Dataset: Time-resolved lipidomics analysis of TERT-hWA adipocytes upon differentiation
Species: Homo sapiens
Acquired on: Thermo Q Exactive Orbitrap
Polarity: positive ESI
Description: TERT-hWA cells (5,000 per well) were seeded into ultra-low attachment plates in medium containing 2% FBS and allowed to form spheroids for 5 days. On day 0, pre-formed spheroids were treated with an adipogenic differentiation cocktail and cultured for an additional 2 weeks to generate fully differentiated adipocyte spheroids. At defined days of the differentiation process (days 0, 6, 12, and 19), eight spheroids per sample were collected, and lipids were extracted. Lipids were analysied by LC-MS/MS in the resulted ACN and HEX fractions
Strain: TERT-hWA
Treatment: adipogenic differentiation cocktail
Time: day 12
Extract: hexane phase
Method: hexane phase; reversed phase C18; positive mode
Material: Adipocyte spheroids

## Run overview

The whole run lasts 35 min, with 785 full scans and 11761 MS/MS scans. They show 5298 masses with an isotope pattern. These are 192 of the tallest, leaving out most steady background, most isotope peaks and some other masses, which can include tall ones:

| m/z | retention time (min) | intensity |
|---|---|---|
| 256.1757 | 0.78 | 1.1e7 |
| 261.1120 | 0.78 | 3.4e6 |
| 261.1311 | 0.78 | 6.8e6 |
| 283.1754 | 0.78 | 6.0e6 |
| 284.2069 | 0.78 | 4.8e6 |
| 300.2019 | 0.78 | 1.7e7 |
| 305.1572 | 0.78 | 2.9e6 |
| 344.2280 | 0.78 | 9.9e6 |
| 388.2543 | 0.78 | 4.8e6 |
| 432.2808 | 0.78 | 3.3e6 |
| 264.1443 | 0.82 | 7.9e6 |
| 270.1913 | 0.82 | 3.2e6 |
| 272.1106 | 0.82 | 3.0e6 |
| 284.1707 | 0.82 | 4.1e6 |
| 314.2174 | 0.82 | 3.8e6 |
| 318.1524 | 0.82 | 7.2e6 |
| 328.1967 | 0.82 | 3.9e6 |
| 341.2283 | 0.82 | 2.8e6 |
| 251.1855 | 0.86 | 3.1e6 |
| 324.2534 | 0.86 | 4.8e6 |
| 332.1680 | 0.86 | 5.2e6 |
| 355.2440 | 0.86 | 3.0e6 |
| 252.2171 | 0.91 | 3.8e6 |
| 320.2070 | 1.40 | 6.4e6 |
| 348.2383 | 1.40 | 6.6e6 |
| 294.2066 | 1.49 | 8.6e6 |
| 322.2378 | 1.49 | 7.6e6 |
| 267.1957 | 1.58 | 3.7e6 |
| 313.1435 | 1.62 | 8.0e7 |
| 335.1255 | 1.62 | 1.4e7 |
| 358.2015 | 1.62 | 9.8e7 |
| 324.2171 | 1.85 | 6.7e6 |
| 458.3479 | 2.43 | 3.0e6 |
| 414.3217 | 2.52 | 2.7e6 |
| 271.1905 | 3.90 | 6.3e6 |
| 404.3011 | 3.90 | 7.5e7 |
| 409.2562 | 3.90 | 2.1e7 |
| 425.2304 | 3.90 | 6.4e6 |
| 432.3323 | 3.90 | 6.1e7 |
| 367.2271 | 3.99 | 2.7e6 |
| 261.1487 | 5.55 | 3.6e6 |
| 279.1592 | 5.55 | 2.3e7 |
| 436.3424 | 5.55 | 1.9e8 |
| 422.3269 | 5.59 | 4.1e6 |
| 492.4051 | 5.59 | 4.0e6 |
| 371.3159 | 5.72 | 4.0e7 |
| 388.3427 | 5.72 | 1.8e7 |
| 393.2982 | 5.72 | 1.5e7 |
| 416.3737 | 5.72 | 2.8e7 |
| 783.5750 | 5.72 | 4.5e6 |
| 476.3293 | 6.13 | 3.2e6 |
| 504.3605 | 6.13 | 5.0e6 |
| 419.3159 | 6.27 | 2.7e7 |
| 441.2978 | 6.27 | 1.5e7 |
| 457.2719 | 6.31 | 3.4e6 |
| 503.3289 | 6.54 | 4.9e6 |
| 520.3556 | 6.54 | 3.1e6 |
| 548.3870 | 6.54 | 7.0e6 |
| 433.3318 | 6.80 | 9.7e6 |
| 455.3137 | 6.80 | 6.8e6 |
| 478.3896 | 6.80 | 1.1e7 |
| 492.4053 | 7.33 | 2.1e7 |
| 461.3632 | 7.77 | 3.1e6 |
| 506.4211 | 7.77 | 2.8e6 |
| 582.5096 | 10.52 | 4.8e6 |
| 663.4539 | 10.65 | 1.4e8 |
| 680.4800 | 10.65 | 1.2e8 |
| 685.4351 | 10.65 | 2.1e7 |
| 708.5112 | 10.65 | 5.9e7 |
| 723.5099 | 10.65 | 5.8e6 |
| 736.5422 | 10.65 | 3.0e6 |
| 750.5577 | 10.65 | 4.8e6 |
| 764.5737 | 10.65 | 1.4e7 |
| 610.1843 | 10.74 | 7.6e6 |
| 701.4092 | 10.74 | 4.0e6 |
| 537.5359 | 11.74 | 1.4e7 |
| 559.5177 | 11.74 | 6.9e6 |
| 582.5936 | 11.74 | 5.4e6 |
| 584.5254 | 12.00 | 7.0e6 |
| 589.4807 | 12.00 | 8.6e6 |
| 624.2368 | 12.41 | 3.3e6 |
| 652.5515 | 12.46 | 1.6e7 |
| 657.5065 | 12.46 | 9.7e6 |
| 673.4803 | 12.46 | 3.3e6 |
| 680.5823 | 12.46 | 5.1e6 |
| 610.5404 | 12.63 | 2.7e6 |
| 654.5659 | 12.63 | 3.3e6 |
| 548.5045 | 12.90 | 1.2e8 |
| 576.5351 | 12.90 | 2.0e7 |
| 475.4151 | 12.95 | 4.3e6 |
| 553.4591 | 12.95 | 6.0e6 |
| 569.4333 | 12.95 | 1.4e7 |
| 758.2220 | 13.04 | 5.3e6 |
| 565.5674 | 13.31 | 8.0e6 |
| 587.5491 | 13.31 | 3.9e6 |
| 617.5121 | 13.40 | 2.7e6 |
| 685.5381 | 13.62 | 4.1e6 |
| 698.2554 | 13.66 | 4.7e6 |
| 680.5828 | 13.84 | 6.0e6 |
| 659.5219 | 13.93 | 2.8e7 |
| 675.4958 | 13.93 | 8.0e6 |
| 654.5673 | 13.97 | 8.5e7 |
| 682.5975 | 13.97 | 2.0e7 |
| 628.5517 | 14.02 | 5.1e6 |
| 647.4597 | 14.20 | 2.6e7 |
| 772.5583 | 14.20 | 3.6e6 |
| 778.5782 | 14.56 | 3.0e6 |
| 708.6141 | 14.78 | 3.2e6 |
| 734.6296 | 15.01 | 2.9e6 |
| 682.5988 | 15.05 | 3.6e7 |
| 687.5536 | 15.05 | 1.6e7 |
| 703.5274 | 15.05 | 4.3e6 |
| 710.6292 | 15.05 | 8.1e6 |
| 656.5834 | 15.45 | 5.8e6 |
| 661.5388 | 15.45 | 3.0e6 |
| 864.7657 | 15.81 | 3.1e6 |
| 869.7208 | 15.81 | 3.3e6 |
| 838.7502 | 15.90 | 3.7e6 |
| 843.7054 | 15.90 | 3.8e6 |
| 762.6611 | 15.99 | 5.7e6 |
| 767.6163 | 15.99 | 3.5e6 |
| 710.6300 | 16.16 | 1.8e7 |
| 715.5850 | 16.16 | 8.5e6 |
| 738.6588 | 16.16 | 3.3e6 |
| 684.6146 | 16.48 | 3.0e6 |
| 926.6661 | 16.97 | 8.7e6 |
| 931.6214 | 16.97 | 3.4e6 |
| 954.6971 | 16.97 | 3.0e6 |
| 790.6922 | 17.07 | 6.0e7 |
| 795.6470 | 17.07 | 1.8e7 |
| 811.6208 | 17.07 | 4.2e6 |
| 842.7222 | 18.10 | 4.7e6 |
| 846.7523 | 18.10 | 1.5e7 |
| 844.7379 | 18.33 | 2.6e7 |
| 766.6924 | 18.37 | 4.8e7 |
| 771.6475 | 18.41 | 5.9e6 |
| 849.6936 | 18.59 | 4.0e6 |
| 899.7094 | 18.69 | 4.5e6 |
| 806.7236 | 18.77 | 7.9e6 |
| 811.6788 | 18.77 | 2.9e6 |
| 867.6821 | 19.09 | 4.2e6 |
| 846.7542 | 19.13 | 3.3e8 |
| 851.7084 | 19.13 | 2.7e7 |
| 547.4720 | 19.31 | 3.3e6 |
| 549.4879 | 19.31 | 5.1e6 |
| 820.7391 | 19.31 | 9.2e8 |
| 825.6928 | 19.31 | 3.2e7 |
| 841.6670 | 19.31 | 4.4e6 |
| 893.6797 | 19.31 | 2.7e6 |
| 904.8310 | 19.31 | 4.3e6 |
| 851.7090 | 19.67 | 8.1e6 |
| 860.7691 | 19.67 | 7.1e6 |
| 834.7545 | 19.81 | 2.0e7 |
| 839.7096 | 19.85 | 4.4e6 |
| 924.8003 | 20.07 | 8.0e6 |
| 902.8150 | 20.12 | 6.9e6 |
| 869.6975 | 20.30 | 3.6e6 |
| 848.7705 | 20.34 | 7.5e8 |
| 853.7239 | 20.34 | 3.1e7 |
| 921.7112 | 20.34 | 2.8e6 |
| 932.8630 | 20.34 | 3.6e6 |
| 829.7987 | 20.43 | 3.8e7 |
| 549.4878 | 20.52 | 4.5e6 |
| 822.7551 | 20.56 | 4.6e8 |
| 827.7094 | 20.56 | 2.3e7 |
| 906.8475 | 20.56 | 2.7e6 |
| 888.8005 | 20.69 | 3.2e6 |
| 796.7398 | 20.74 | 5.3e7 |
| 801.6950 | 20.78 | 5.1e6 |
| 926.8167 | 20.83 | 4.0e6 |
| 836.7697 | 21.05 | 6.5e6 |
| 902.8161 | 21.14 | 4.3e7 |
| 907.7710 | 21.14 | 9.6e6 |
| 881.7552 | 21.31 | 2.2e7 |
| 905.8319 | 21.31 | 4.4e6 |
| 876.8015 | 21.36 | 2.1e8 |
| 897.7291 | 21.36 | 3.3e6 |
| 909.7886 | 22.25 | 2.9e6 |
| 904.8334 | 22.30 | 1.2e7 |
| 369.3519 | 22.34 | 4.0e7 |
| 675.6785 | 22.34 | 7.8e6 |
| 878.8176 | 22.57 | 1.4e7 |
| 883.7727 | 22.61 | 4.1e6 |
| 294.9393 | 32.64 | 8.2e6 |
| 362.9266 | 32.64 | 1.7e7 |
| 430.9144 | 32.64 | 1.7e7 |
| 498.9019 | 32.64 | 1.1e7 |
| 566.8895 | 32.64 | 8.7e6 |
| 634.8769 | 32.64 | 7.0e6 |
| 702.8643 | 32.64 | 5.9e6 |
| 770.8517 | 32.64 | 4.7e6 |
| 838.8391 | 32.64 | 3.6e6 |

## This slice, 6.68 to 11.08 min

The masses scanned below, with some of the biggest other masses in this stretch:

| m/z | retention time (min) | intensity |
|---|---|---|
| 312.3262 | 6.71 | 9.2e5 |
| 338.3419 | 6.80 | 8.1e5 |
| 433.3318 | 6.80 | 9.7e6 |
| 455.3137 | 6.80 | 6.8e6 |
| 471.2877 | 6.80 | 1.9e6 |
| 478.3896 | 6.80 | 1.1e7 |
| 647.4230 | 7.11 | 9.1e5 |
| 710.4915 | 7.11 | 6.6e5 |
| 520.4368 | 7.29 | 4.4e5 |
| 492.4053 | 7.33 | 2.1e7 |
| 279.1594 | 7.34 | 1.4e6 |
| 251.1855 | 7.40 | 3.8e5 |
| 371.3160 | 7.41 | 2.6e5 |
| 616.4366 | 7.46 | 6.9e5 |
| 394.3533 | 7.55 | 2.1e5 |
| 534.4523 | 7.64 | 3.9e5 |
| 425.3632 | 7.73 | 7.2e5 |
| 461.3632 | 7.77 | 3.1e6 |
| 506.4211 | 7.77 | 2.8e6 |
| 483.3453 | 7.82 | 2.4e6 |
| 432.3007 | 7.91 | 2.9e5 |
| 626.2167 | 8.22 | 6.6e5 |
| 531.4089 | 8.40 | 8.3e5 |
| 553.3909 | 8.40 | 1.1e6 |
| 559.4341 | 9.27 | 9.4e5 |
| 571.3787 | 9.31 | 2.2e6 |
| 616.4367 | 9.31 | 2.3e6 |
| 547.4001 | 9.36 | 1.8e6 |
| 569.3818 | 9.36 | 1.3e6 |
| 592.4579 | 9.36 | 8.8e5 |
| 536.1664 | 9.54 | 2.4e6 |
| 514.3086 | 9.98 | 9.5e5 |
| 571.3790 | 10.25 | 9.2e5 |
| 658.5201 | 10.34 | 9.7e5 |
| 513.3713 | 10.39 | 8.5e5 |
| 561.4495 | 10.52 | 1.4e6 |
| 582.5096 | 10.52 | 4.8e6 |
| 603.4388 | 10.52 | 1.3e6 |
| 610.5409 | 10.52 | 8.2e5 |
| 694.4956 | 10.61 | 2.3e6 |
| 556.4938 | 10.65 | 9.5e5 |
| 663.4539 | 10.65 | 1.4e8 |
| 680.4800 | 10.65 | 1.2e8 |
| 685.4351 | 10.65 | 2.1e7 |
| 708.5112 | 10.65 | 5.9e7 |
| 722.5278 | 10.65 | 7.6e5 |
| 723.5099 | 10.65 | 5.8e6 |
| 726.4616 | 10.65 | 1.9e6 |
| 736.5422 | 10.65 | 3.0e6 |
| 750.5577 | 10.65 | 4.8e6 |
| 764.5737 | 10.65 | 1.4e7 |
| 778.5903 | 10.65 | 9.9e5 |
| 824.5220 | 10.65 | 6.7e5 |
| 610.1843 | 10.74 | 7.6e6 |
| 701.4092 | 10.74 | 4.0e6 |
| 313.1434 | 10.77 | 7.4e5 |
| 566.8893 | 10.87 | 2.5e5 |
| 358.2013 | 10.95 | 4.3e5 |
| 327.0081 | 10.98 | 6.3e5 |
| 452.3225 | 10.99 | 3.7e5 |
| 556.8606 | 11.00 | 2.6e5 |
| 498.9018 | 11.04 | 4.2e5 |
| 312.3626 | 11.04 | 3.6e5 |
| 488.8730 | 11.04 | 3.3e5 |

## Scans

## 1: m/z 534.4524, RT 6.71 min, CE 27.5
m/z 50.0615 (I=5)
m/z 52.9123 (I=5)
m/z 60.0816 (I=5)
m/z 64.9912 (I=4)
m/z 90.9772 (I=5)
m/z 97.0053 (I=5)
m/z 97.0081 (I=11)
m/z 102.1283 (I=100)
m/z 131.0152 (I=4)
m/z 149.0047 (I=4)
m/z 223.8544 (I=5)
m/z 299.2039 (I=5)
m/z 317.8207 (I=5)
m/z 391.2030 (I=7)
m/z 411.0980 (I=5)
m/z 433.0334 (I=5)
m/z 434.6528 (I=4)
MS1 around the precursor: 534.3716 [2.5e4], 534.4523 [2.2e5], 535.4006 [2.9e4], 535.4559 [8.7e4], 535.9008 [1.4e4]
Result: By mass alone: 102.1283 C6H16N+, 60.0816 C3H10N+. Tentative formulas, best first: C33H60NO4+ 0.19. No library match.

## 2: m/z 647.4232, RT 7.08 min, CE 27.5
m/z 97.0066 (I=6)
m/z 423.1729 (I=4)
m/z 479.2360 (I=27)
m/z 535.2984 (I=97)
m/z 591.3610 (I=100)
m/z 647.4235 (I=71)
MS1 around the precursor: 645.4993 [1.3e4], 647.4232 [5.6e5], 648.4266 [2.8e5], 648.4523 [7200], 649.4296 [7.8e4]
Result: Level 4: C30H63O14+.
Peaks:
m/z 423.1729 C14H31O14+
m/z 479.2360 C18H39O14+
m/z 535.2984 C22H47O14+
m/z 591.3610 C26H55O14+ (C4H8 lost)
m/z 647.4235 precursor

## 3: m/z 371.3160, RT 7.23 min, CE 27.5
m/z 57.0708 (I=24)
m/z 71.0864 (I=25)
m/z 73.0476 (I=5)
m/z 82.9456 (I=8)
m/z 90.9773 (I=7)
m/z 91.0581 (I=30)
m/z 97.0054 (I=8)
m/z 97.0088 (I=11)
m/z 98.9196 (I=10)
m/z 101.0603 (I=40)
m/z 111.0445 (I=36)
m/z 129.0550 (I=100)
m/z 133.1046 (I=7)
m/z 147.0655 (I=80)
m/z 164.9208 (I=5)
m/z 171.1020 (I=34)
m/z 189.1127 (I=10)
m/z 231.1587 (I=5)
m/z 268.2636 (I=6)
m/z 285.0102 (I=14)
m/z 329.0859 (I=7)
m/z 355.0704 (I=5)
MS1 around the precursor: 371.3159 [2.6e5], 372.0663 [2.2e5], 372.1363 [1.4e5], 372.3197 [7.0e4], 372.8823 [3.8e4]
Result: [M+H]+ of C22H42O4. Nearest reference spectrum Di(2-ethylhexyl) adipate, CCCCC(CC)COC(=O)CCCCC(=O)OCC(CC)CCCC; the fit is partial, so an isomer is as likely.
Peaks:
m/z 57.0708 C4H9+
m/z 71.0864 C5H11+
m/z 101.0603 C5H9O2+
m/z 111.0445 C6H7O2+
m/z 129.0550 C6H9O3+
m/z 147.0655 C6H11O4+

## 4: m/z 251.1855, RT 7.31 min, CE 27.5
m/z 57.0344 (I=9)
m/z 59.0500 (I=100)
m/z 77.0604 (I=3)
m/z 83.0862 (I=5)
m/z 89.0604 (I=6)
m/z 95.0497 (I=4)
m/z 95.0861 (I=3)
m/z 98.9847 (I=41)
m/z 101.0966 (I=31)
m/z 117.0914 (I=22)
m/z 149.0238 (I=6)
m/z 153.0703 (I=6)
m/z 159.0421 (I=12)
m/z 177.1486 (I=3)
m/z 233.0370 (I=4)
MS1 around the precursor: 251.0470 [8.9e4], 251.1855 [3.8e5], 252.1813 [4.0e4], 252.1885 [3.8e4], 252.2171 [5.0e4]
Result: Likely formula C12H26O5 ([M+H]+, ion C12H27O5+). Estimated probability 0.98. Class: Organooxygen compounds.
Ranked candidates for C12H26O5 [M+H]+:
Tetrapropylene glycol, CC(O)COC(C)COC(C)COC(C)CO, p=0.31
1-[2-[2-(2-hydroxypropoxy)propoxy]propoxy]propan-2-ol, CC(O)COCC(C)OCC(C)OCC(C)O, p=0.06
3-[3-[3-(3-hydroxypropoxy)propoxy]propoxy]propan-1-ol, OCCCOCCCOCCCOCCCO, p=0.05
CC(O)COC(C)COCC(C)OCC(C)O, p=0.03
something else, p=0.55
Peaks:
m/z 57.0344 C3H5O+
m/z 59.0500 C3H7O+
m/z 83.0862 C6H11+
m/z 89.0604 C4H9O2+
m/z 101.0966 C6H13O+
m/z 117.0914 C6H13O2+

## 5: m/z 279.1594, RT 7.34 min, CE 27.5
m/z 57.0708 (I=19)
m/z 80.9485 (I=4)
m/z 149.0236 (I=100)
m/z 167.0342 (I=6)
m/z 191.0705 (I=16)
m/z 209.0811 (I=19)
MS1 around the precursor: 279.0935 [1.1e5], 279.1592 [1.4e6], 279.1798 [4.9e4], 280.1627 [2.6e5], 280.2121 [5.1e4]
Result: Likely formula C16H22O4 ([M+H]+, ion C16H23O4+). Estimated probability 0.96.
Ranked candidates for C16H22O4 [M+H]+:
2-O-pentan-2-yl 1-O-propyl benzene-1,2-dicarboxylate, CCCOC(=O)c1ccccc1C(=O)OC(C)CCC, p=0.06
Dibutyl phthalate, CCCCOC(=O)c1ccccc1C(=O)OCCCC, p=0.04
Diisobutyl phthalate, CC(C)COC(=O)c1ccccc1C(=O)OCC(C)C, p=0.03
something else, p=0.87
Peaks:
m/z 57.0708 C4H9+
m/z 149.0236 C8H5O3+
m/z 167.0342 C8H7O4+
m/z 191.0705 C11H11O3+ (C5H12O lost)
m/z 209.0811 C11H13O4+ (C5H10 lost)

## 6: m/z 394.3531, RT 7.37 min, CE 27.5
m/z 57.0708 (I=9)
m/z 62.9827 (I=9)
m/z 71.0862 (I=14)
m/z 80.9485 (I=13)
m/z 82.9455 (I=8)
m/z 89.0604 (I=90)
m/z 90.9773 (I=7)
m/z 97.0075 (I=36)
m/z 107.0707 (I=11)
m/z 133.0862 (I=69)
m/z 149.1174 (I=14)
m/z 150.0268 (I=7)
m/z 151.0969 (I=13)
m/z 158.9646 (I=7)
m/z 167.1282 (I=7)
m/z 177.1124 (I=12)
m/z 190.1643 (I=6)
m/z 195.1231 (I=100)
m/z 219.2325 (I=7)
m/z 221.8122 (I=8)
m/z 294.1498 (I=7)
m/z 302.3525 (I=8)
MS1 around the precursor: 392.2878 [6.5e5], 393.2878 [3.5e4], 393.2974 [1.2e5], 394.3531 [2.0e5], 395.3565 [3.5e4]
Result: Likely formula C21H44O5 ([M+NH4]+, ion C21H48NO5+). Estimated probability 0.93. Class: Organooxygen compounds.
Ranked candidates for C21H44O5 [M+NH4]+:
2-[2-[2-(2-tridecoxyethoxy)ethoxy]ethoxy]ethanol, CCCCCCCCCCCCCOCCOCCOCCOCCO, p=0.13
2-[2-[2-(2-tridecan-7-yloxyethoxy)ethoxy]ethoxy]ethanol, CCCCCCC(CCCCCC)OCCOCCOCCOCCO, p=0.06
CCCCCCCCCCCC(C)OCCOCCOCCOCCO (in silico), p=0.04
something else, p=0.77
Peaks:
m/z 57.0708 C4H9+
m/z 71.0862 C5H11+
m/z 107.0707 C4H11O3+
m/z 149.1174 C7H17O3+
m/z 151.0969 C6H15O4+
m/z 195.1231 C8H19O5+

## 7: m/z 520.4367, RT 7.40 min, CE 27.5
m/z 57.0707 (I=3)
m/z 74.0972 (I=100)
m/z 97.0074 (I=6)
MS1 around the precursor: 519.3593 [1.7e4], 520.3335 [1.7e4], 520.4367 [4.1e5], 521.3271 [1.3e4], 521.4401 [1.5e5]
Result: The ion is best explained as C32H58NO4+.
Peaks:
m/z 74.0972 C4H12N+

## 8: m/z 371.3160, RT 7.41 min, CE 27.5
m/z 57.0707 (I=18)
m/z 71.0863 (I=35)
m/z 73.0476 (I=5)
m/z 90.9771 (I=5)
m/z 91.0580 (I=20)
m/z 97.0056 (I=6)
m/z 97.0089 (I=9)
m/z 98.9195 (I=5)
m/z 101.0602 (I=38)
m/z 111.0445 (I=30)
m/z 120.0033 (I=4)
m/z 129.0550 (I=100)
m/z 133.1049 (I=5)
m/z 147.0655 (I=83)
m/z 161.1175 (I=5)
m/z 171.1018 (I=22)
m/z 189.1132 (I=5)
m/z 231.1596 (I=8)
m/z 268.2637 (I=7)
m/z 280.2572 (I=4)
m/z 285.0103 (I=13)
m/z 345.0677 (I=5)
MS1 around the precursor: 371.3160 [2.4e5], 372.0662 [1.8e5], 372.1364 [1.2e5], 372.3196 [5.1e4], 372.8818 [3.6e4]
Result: Formula C22H42O4, ion [M+H]+. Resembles Di(2-ethylhexyl) adipate (CCCCC(CC)COC(=O)CCCCC(=O)OCC(CC)CCCC) but not peak for peak; possibly an isomer.
Peaks:
m/z 57.0707 C4H9+
m/z 71.0863 C5H11+
m/z 101.0602 C5H9O2+
m/z 111.0445 C6H7O2+
m/z 129.0550 C6H9O3+
m/z 147.0655 C6H11O4+

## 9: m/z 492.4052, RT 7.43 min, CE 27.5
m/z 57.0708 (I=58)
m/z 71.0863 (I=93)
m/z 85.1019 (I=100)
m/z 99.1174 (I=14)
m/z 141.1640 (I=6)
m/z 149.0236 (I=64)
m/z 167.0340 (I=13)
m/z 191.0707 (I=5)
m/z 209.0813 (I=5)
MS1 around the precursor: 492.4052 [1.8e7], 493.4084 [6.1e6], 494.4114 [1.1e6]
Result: Likely formula C30H50O4 ([M+NH4]+, ion C30H54NO4+). Estimated probability 0.94.
Ranked candidates for C30H50O4 [M+NH4]+:
Diundecyl phthalate, CCCCCCCCCCCOC(=O)c1ccccc1C(=O)OCCCCCCCCCCC, p=0.15
bis(9-methyldecyl) benzene-1,2-dicarboxylate, CC(C)CCCCCCCCOC(=O)c1ccccc1C(=O)OCCCCCCCCC(C)C, p=0.11
1-O-decyl 2-O-dodecyl benzene-1,2-dicarboxylate, CCCCCCCCCCCCOC(=O)c1ccccc1C(=O)OCCCCCCCCCC, p=0.04
something else, p=0.70
Peaks:
m/z 57.0708 C4H9+
m/z 71.0863 C5H11+
m/z 85.1019 C6H13+
m/z 99.1174 C7H15+
m/z 141.1640 C10H21+
m/z 149.0236 C8H5O3+
m/z 167.0340 C8H7O4+
m/z 191.0707 C11H11O3+
m/z 209.0813 C11H13O4+

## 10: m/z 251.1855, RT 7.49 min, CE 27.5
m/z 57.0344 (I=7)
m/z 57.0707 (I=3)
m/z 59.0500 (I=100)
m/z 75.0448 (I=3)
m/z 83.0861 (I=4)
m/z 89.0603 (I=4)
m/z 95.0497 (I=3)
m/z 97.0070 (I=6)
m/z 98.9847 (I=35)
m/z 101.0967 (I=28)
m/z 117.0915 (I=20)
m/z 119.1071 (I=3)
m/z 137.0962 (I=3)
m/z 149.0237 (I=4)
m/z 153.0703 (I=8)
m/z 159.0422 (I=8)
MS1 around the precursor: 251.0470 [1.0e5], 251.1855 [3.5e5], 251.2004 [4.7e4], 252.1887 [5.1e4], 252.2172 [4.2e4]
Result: Likely formula C12H26O5 ([M+H]+, ion C12H27O5+). Estimated probability 0.98.
Ranked candidates for C12H26O5 [M+H]+:
Tetrapropylene glycol, CC(O)COC(C)COC(C)COC(C)CO, p=0.31
1-[2-[2-(2-hydroxypropoxy)propoxy]propoxy]propan-2-ol, CC(O)COCC(C)OCC(C)OCC(C)O, p=0.06
3-[3-[3-(3-hydroxypropoxy)propoxy]propoxy]propan-1-ol, OCCCOCCCOCCCOCCCO, p=0.05
CC(O)COC(C)COCC(C)OCC(C)O, p=0.03
something else, p=0.55
Peaks:
m/z 57.0344 C3H5O+
m/z 59.0500 C3H7O+
m/z 83.0861 C6H11+
m/z 89.0603 C4H9O2+
m/z 101.0967 C6H13O+
m/z 117.0915 C6H13O2+

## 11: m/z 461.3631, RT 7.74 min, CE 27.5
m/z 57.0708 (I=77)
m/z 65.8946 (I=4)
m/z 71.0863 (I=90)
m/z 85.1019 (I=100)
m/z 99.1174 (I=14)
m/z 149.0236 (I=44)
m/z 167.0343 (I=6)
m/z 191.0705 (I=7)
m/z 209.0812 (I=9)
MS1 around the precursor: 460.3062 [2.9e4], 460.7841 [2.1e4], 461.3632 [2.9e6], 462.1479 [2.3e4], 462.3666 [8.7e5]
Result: Ion formula C29H49O4+; adduct and structure open. Estimated probability 1.00.
Peaks:
m/z 57.0708 C4H9+
m/z 71.0863 C5H11+
m/z 85.1019 C6H13+
m/z 99.1174 C7H15+
m/z 149.0236 C8H5O3+
m/z 167.0343 C8H7O4+
m/z 191.0705 C11H11O3+
m/z 209.0812 C11H13O4+

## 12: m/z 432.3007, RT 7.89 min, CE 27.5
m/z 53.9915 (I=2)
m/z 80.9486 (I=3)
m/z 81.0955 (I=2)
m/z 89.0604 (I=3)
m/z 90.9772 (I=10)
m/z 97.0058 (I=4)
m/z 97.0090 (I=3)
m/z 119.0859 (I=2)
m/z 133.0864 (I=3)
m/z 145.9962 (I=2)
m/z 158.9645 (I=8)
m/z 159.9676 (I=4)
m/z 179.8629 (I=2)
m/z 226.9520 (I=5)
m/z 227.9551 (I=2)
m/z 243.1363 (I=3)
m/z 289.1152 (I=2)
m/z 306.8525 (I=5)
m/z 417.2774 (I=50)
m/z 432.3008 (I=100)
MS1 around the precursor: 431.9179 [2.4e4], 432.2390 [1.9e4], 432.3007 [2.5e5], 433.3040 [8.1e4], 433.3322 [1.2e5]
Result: By mass alone: 133.0864 C6H13O3+, 89.0604 C4H9O2+. Formula: undetermined. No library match.

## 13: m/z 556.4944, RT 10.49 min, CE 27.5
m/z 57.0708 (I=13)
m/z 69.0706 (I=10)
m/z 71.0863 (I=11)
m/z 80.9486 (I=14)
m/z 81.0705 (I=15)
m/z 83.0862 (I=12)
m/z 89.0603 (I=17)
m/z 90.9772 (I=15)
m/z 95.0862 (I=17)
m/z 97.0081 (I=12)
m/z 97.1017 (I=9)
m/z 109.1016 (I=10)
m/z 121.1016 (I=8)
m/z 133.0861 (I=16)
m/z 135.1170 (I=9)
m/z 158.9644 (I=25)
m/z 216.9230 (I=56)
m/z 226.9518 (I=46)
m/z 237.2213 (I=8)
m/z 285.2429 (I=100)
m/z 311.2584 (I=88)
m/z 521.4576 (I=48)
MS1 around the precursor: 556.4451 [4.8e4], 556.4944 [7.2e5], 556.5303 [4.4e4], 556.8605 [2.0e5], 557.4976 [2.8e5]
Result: [M+NH4]+ of DG 14:0_16:1, C33H62O5 (rule-based lipid annotation).
Peaks:
m/z 57.0708 C4H9+
m/z 69.0706 C5H9+
m/z 71.0863 C5H11+
m/z 81.0705 C6H9+
m/z 83.0862 C6H11+
m/z 95.0862 C7H11+
m/z 97.1017 C7H13+
m/z 109.1016 C8H13+
m/z 121.1016 C9H13+
m/z 135.1170 C10H15+
m/z 237.2213 C16H29O+
m/z 285.2429 C17H33O3+
m/z 311.2584 C19H35O3+
m/z 521.4576 C33H61O4+ (H2O + NH3 lost)

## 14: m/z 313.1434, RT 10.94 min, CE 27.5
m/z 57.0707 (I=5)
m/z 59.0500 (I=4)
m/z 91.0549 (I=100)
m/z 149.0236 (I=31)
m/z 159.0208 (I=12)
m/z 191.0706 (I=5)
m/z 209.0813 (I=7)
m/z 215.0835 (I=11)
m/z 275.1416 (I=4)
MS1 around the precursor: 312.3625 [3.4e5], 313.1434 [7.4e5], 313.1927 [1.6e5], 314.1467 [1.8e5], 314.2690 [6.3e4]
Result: [M+H]+ of C19H20O4; probably Benzyl butyl phthalate, CCCCOC(=O)c1ccccc1C(=O)OCc1ccccc1 or a near isomer. Estimated probability 0.83.
Peaks:
m/z 57.0707 C4H9+
m/z 59.0500 C3H7O+
m/z 91.0549 C7H7+
m/z 149.0236 C8H5O3+
m/z 191.0706 C11H11O3+
m/z 209.0813 C11H13O4+

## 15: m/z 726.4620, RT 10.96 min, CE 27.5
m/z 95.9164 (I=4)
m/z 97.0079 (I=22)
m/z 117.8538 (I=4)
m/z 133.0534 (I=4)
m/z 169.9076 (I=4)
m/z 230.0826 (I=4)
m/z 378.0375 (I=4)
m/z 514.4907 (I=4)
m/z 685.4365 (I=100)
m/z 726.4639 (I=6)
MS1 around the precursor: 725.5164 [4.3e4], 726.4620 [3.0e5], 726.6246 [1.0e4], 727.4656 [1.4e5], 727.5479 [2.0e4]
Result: Tentative formulas, best first: C39H70NO7P2+ 0.32. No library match.

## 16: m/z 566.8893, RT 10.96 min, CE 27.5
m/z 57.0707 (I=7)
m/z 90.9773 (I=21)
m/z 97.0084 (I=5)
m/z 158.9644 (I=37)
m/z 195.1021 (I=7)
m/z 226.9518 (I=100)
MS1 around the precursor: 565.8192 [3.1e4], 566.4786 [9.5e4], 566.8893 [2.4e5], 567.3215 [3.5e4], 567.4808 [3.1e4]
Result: Reads as salt cluster ion. Estimated probability 0.80.

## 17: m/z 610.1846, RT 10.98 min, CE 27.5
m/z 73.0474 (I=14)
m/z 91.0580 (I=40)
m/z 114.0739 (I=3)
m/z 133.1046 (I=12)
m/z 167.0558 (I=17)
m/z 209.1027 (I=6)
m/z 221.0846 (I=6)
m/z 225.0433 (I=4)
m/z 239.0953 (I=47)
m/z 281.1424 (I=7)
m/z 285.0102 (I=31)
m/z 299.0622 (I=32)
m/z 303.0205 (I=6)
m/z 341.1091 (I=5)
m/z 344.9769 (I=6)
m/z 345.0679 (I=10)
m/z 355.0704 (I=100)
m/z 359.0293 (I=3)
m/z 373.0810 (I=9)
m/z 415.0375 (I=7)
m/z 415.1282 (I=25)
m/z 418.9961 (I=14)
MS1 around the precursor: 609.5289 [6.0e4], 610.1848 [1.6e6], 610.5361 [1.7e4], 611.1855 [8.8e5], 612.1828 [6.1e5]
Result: Reads as siloxane background ion. Estimated probability 0.95.

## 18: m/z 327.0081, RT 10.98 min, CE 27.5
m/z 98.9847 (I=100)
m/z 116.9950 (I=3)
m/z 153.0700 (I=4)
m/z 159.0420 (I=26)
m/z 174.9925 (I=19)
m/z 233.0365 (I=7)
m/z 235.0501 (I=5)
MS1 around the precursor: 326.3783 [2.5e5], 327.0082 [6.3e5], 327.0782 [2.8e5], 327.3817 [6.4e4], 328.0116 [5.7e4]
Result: Tentative composition C9H19Cl3O4P+.

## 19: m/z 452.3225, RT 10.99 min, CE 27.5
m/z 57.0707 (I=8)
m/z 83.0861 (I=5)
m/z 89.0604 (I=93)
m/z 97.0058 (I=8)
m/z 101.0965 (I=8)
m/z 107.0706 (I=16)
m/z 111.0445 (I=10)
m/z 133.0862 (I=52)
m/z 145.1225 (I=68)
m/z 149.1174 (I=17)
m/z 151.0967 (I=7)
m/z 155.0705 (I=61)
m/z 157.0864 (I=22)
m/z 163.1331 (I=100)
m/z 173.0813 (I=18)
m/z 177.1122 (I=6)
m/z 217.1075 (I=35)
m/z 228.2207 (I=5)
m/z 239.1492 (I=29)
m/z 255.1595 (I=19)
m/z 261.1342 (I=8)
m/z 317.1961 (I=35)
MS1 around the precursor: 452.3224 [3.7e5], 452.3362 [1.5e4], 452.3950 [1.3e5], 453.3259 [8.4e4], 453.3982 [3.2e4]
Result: Likely Bis[2-(2-butoxyethoxy)ethyl] hexandioate, CCCCOCCOCCOC(=O)CCCCC(=O)OCCOCCOCCCC (C22H42O8, [M+NH4]+). Estimated probability 0.72.
Ranked candidates for C22H42O8 [M+NH4]+:
Bis[2-(2-butoxyethoxy)ethyl] hexandioate, CCCCOCCOCCOC(=O)CCCCC(=O)OCCOCCOCCCC, p=0.72
something else, p=0.28
Peaks:
m/z 57.0707 C4H9+ (*CCCC)
m/z 83.0861 C6H11+
m/z 89.0604 C4H9O2+
m/z 101.0965 C6H13O+ (*CCOCCCC)
m/z 107.0706 C4H11O3+
m/z 111.0445 C6H7O2+
m/z 133.0862 C6H13O3+
m/z 145.1225 C8H17O2+ (*CCOCCOCCCC)
m/z 149.1174 C7H17O3+
m/z 151.0967 C6H15O4+
m/z 155.0705 C8H11O3+
m/z 157.0864 C8H13O3+
m/z 163.1331 C8H19O3+ (*OCCOCCOCCCC)
m/z 173.0813 C8H13O4+
m/z 177.1122 C8H17O4+
m/z 217.1075 C10H17O5+
m/z 239.1492 C10H23O6+

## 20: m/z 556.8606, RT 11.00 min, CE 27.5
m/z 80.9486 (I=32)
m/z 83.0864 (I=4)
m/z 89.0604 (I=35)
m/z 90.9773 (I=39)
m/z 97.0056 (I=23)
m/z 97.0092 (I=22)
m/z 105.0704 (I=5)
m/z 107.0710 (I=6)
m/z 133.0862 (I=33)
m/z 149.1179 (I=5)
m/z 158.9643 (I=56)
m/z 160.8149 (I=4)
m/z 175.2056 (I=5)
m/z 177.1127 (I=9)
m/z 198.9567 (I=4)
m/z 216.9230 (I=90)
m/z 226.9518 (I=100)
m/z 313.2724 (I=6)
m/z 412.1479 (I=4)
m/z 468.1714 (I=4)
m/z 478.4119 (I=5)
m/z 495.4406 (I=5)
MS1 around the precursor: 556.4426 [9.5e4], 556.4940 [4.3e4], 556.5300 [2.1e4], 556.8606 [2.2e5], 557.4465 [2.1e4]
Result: Reads as inorganic or metal-containing ion. Estimated probability 0.80.

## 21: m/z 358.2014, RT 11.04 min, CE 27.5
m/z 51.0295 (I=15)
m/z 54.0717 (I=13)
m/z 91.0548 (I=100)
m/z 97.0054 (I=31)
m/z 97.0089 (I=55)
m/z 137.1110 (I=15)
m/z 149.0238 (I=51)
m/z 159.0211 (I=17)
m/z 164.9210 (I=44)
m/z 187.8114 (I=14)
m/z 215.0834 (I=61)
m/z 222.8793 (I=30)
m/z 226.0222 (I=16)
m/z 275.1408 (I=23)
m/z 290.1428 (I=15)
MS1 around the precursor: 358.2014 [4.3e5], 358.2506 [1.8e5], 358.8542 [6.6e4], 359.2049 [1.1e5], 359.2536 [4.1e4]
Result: Tentative composition C21H28NO4+. A better scan would help confirm this. Some main peaks are unassigned, so the spectrum may be mixed.

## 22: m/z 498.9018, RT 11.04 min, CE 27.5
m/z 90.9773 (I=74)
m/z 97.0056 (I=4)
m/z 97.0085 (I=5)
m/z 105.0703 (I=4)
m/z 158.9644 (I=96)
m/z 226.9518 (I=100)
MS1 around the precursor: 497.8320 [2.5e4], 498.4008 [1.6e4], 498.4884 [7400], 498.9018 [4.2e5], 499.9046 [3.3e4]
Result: Reads as salt cluster ion. Estimated probability 0.96.

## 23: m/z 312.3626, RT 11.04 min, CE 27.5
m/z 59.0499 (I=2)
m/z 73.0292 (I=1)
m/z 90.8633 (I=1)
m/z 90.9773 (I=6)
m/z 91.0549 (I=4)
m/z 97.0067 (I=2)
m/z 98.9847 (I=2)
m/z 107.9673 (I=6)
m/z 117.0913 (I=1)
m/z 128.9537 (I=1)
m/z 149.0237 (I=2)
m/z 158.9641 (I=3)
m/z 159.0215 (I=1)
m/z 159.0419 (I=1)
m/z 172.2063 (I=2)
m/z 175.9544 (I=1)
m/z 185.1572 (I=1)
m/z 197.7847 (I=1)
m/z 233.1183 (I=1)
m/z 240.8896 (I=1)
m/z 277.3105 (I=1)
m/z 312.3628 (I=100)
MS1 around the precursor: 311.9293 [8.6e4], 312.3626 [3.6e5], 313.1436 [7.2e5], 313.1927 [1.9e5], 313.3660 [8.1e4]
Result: By mass alone: 172.2063 C11H26N+, 91.0549 C7H7+, 73.0292 C3H5O2+, 59.0499 C3H7O+. Formula: undetermined. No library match.

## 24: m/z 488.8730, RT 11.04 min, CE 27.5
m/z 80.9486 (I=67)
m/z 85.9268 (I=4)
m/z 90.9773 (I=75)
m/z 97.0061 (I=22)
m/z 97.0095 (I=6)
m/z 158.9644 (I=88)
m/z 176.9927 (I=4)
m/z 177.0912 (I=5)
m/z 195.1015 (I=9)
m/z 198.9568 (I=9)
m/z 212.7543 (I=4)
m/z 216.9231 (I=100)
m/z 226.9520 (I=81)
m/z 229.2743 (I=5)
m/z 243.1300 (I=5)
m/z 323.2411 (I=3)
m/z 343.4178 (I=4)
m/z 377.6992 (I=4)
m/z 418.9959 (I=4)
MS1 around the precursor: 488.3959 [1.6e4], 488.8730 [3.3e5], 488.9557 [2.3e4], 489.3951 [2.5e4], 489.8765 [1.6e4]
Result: Reads as inorganic or metal-containing ion. Estimated probability 0.80.

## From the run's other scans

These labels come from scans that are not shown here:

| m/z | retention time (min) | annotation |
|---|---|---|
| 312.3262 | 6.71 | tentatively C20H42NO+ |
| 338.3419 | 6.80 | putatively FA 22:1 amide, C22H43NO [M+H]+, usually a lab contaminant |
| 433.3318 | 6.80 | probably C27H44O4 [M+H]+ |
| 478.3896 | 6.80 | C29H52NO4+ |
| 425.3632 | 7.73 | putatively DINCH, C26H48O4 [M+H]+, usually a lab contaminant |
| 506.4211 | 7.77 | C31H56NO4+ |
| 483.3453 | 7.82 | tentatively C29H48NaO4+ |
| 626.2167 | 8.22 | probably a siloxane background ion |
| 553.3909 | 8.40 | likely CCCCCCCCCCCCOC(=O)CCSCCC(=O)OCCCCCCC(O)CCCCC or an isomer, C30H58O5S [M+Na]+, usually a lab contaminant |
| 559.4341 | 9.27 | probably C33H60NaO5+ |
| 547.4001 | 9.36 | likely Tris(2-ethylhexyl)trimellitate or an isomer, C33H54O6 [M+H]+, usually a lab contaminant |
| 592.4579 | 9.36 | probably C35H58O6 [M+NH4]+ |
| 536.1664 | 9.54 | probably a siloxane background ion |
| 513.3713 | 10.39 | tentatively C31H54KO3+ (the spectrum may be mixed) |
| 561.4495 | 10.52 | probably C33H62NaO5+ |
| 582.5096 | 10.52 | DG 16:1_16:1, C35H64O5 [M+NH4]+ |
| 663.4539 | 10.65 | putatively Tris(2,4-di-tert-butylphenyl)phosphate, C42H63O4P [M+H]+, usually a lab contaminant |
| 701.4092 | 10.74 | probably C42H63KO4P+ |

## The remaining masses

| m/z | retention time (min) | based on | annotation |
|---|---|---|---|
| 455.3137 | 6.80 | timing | probably [M+Na]+ of the molecule that gives 433.3318 (C27H44O4) |
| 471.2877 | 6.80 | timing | probably [M+K]+ of the molecule that gives 433.3318 (C27H44O4) |
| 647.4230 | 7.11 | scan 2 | C30H63O14+ |
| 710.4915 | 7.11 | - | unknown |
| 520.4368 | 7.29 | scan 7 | C32H58NO4+ |
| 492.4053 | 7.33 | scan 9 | probably C30H50O4 [M+NH4]+ |
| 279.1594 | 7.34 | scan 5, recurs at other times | probably C16H22O4 [M+H]+ (perhaps background, or a peak's tail) |
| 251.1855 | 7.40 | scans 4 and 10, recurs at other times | probably C12H26O5 [M+H]+ (perhaps background, or a peak's tail) |
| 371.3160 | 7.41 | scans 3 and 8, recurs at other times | tentatively Di(2-ethylhexyl) adipate or an isomer, C22H42O4 [M+H]+, usually a lab contaminant (perhaps background, or a peak's tail) |
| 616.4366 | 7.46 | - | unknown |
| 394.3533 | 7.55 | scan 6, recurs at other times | probably C21H44O5 [M+NH4]+ (perhaps background, or a peak's tail) |
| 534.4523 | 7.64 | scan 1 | unknown |
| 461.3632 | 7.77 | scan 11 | C29H49O4+ |
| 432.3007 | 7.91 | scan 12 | unknown |
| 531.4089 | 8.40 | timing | probably [M+H]+ of the molecule that gives 553.3909 (likely CCCCCCCCCCCCOC(=O)CCSCCC(=O)OCCCCCCC(O)CCCCC or an isomer), usually a lab contaminant |
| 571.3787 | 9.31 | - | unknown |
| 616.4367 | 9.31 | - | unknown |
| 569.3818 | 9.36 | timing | probably [M+Na]+ of the molecule that gives 547.4001 (likely Tris(2-ethylhexyl)trimellitate or an isomer), usually a lab contaminant |
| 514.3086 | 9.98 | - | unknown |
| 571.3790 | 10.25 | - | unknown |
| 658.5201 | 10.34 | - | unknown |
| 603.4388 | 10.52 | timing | probably [M+K]+ of the molecule that gives 582.5096 (DG 16:1_16:1) |
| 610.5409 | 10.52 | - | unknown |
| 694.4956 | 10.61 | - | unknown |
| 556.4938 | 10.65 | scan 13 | DG 14:0_16:1, C33H62O5 [M+NH4]+ |
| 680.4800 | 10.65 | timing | probably [M+NH4]+ of the molecule that gives 663.4539 (putatively Tris(2,4-di-tert-butylphenyl)phosphate), usually a lab contaminant |
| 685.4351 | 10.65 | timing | probably [M+Na]+ of the molecule that gives 663.4539 (putatively Tris(2,4-di-tert-butylphenyl)phosphate), usually a lab contaminant |
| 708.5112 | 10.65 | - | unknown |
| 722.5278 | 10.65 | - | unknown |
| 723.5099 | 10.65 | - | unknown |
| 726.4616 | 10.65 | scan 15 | unknown |
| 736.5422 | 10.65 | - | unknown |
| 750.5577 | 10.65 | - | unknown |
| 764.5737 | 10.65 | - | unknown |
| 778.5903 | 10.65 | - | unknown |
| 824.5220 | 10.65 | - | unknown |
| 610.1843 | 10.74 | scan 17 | probably a siloxane background ion |
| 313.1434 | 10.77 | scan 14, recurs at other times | likely Benzyl butyl phthalate or an isomer, C19H20O4 [M+H]+, usually a lab contaminant (perhaps background, or a peak's tail) |
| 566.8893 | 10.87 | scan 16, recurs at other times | probably a salt cluster ion (perhaps background, or a peak's tail) |
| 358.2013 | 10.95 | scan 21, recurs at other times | tentatively C21H28NO4+ (the spectrum may be mixed) (perhaps background, or a peak's tail) |
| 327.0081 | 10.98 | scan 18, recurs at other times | tentatively C9H19Cl3O4P+ (perhaps background, or a peak's tail) |
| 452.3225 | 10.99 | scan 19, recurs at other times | likely Bis[2-(2-butoxyethoxy)ethyl] hexandioate, C22H42O8 [M+NH4]+, usually a lab contaminant (perhaps background, or a peak's tail) |
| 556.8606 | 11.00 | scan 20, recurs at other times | probably an inorganic or metal-containing ion (perhaps background, or a peak's tail) |
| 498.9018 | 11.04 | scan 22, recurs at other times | probably a salt cluster ion (perhaps background, or a peak's tail) |
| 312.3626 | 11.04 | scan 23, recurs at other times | unknown (perhaps background, or a peak's tail) |
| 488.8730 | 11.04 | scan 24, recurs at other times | probably an inorganic or metal-containing ion (perhaps background, or a peak's tail) |

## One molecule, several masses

- At 6.80 min, 3 masses probably come from one molecule, C27H44O4: 433.3318 [M+H]+, 455.3137 [M+Na]+ and 471.2877 [M+K]+.
- At 8.40 min, 2 masses probably come from one molecule, likely CCCCCCCCCCCCOC(=O)CCSCCC(=O)OCCCCCCC(O)CCCCC or an isomer (C30H58O5S), usually a lab contaminant: 553.3909 [M+Na]+ and 531.4089 [M+H]+.
- At 9.36 min, 2 masses probably come from one molecule, likely Tris(2-ethylhexyl)trimellitate or an isomer (C33H54O6), usually a lab contaminant: 547.4001 [M+H]+ and 569.3818 [M+Na]+.
- At 10.52 min, 2 masses probably come from one molecule, DG 16:1_16:1 (C35H64O5): 582.5096 [M+NH4]+ and 603.4388 [M+K]+.
- At 10.65 min, 3 masses probably come from one molecule, putatively Tris(2,4-di-tert-butylphenyl)phosphate (C42H63O4P), usually a lab contaminant: 663.4539 [M+H]+, 685.4351 [M+Na]+ and 680.4800 [M+NH4]+.